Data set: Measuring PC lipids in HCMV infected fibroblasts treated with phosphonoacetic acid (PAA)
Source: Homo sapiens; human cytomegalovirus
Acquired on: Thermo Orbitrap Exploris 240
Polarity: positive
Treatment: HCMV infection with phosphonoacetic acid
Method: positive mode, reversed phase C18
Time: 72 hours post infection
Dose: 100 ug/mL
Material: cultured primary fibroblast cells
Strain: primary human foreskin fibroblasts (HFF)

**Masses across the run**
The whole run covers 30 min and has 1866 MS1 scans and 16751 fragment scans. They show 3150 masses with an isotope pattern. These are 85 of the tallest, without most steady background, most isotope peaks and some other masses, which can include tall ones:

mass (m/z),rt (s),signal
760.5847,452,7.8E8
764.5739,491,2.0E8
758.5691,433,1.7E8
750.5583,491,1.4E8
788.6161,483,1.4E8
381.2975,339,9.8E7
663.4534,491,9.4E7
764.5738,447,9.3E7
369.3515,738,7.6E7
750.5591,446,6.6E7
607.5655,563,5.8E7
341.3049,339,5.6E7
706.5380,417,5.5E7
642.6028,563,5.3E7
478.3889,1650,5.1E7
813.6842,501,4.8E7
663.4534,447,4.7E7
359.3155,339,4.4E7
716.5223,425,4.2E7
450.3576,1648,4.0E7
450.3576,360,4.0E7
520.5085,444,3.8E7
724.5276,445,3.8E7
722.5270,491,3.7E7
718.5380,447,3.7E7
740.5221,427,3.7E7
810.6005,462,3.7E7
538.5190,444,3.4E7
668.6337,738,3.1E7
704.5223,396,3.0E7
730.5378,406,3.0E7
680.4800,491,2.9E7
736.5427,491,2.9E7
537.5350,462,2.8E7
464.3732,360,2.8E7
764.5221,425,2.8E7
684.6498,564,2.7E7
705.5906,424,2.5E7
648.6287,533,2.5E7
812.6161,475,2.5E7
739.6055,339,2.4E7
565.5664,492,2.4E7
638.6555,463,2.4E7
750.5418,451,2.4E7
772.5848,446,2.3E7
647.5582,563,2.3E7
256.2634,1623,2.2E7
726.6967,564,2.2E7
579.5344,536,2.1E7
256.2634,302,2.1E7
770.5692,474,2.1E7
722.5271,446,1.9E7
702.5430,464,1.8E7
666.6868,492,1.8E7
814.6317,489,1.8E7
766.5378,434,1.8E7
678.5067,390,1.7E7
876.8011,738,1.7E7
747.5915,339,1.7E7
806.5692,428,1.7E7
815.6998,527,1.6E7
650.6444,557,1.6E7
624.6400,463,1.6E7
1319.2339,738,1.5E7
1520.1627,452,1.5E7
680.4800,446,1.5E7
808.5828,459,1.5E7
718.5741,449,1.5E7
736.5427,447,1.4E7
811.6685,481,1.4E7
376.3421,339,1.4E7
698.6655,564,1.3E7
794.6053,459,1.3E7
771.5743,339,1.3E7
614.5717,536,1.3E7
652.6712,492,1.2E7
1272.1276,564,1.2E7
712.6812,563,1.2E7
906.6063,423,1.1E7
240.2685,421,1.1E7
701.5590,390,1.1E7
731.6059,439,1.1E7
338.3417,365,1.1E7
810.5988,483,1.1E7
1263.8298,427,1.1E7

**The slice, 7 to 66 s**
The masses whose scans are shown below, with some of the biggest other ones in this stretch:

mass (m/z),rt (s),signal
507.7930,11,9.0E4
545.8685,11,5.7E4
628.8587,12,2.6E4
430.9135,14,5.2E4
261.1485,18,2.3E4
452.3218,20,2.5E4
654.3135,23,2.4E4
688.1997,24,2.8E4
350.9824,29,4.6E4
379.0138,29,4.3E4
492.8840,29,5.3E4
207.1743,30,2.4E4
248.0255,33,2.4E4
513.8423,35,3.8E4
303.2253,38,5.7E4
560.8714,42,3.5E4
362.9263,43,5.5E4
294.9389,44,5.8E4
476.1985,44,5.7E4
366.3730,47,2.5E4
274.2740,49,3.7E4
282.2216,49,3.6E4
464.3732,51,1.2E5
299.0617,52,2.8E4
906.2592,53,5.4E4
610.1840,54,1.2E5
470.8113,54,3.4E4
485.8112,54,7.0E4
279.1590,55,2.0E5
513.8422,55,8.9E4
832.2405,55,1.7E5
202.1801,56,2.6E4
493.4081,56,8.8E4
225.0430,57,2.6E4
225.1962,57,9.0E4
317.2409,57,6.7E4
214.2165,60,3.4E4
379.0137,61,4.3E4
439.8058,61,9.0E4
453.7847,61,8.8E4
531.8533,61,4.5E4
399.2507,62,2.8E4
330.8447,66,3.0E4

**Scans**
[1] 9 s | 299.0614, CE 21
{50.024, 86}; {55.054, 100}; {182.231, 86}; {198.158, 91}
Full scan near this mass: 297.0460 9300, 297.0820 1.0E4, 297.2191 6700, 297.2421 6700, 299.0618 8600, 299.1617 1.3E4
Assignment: Ion formula probably C20H12OP+. May be an in-source fragment. The spectrum may be mixed.

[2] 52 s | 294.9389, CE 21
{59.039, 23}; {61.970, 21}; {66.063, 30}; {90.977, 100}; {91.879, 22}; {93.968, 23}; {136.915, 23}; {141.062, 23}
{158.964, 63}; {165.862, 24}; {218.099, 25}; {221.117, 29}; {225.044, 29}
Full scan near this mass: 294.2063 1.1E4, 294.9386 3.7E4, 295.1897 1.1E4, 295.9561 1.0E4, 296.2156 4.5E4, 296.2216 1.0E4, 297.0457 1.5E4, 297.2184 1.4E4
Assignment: Reads as salt cluster ion. This scan alone may not settle the call.

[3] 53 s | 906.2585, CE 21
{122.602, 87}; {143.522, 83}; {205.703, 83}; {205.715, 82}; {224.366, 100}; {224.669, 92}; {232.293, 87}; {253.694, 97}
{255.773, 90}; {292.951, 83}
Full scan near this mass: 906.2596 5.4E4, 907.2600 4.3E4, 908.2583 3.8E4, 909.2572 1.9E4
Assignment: Reads as siloxane background ion. This scan alone may not settle the call.

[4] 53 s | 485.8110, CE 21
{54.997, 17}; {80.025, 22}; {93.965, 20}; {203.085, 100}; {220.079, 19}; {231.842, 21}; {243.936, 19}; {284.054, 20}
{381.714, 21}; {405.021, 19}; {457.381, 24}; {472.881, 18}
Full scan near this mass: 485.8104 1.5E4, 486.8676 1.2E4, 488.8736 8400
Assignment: Reads as inorganic or metal-containing ion. This scan alone may not settle the call.

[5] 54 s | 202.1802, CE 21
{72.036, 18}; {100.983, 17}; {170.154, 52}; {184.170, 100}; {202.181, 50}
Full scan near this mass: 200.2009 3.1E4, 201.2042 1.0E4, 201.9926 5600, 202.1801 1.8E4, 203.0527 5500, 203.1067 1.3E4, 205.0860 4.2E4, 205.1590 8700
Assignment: Mass differences fit H2O to 184.170, CH4O to 170.154. Peaks explained: 184.170 C11H22NO+, 170.154 C10H20NO+. Likely formula C11H23NO2 ([M+H]+, ion C11H24NO2+).
Chance of each structure for C11H23NO2 [M+H]+: 11-aminoundecanoicacid, NCCCCCCCCCCC(=O)O: 30%; not listed: 70%

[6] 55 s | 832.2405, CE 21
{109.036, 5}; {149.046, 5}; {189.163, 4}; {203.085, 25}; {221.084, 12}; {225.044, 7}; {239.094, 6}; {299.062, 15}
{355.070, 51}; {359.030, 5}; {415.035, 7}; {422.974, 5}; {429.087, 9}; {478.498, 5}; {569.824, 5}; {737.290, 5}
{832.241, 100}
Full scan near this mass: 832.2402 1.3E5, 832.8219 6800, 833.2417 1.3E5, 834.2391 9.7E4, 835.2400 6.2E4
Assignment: Reads as siloxane background ion.

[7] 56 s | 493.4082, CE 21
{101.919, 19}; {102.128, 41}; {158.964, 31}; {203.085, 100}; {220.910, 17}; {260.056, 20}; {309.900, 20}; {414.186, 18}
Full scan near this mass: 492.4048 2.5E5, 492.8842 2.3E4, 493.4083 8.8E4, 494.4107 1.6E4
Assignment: Ion formula probably C30H54NO4+. The selected precursor is its M+1 isotope peak.

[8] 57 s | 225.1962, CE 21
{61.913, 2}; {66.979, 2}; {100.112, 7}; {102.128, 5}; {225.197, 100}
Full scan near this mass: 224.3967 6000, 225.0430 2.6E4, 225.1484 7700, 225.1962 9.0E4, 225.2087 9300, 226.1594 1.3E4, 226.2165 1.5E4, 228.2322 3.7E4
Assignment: Assigned product ions: 102.128 C6H16N+, 100.112 C6H14N+. Likely formula C13H24N2O ([M+H]+, ion C13H25N2O+).
Chance of each structure for C13H24N2O [M+H]+: Dicyclohexylurea, O=C(NC1CCCCC1)NC1CCCCC1: 36%; not listed: 64%

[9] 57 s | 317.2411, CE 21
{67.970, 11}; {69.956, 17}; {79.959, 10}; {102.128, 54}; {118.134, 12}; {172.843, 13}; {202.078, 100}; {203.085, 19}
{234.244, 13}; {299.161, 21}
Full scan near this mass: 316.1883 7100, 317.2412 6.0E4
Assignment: No formula scored well. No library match.

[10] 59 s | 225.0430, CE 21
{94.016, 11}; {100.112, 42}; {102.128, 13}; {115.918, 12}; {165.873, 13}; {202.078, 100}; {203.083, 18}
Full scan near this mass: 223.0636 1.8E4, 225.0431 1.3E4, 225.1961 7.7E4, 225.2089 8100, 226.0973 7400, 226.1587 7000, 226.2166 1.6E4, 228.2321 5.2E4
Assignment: No formula scored well. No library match. The spectrum may be mixed.

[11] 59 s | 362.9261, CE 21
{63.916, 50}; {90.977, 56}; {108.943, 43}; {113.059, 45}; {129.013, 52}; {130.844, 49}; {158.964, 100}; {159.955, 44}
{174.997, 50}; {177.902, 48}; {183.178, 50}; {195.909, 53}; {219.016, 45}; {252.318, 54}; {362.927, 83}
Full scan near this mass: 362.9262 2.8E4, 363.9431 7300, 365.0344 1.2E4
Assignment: Reads as salt cluster ion. This scan alone may not settle the call.

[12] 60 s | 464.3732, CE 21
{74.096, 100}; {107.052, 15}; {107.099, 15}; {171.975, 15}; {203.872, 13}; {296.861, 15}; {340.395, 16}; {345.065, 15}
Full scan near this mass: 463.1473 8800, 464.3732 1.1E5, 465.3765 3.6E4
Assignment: Ion formula probably C28H50NO4+.

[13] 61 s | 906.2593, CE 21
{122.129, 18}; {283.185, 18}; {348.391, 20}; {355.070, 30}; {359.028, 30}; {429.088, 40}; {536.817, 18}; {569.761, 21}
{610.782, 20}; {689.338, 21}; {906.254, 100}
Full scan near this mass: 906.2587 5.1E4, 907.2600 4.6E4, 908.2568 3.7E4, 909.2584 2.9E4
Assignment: Reads as siloxane background ion. This scan alone may not settle the call.

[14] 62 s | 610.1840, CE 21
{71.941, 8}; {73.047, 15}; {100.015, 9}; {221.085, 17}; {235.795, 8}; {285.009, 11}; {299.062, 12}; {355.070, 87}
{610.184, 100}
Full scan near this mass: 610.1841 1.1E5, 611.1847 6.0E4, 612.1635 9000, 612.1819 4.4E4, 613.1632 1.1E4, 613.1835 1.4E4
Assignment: Reads as siloxane background ion. This scan alone may not settle the call.

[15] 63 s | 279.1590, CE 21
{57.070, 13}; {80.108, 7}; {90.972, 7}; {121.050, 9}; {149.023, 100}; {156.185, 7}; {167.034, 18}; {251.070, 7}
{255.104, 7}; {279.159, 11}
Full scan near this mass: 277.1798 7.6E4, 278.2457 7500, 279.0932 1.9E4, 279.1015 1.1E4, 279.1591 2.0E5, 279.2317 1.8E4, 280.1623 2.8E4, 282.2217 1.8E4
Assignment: Fragments: 167.034 C8H7O4+, 149.023 C8H5O3+. [M+H]+ of C16H22O4; best candidate, uncertain: MEHP, CCCCC(CC)COC(=O)c1ccccc1C(=O)O. Class: Benzene and substituted derivatives.
Chance of each structure for C16H22O4 [M+H]+: MEHP, CCCCC(CC)COC(=O)c1ccccc1C(=O)O: 64%; Octyl hydrogen phthalate, CCCCCCCCOC(=O)c1ccccc1C(=O)O: 4%; not listed: 32%

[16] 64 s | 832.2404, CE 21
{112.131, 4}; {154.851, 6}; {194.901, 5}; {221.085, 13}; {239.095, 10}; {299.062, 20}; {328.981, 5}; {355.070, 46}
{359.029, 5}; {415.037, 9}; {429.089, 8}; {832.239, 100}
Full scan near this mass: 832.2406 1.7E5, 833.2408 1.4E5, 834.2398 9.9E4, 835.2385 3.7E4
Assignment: Reads as siloxane background ion.

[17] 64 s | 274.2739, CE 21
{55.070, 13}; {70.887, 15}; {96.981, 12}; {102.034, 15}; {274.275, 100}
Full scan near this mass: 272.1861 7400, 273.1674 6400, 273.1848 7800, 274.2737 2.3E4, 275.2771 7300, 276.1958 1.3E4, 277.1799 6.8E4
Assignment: Ion formula probably C16H36NO2+.

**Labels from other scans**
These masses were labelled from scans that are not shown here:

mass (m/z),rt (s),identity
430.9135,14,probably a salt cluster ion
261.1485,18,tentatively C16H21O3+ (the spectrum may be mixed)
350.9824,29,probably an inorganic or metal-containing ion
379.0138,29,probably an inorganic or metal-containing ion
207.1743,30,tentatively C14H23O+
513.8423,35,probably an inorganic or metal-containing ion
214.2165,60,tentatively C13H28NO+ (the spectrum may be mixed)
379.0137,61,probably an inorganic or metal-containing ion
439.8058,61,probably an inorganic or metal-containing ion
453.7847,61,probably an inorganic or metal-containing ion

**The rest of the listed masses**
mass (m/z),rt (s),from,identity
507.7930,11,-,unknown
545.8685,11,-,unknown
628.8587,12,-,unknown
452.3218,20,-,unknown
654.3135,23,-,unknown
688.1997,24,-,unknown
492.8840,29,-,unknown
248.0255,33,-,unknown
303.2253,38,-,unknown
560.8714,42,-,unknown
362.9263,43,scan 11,probably a salt cluster ion
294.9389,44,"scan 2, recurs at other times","probably a salt cluster ion (perhaps background, or a peak's tail)"
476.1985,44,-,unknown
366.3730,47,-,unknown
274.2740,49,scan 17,tentatively C16H36NO2+
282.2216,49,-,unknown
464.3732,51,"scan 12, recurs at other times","tentatively C28H50NO4+ (perhaps background, or a peak's tail)"
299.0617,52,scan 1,tentatively C20H12OP+ (the spectrum may be mixed)
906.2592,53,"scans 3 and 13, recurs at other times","probably a siloxane background ion (perhaps background, or a peak's tail)"
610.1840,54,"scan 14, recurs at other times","probably a siloxane background ion (perhaps background, or a peak's tail)"
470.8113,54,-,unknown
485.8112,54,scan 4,probably an inorganic or metal-containing ion
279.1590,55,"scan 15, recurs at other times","tentatively MEHP, C16H22O4 [M+H]+, usually a lab contaminant (perhaps background, or a peak's tail)"
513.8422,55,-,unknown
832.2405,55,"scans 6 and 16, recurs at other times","probably a siloxane background ion (perhaps background, or a peak's tail)"
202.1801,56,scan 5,probably C11H23NO2 [M+H]+
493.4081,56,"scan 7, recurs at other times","perhaps an isotope peak of C30H54NO4+ (perhaps background, or a peak's tail)"
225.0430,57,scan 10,unknown
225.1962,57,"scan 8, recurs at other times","probably C13H24N2O [M+H]+ (perhaps background, or a peak's tail)"
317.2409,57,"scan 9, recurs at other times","unknown (perhaps background, or a peak's tail)"
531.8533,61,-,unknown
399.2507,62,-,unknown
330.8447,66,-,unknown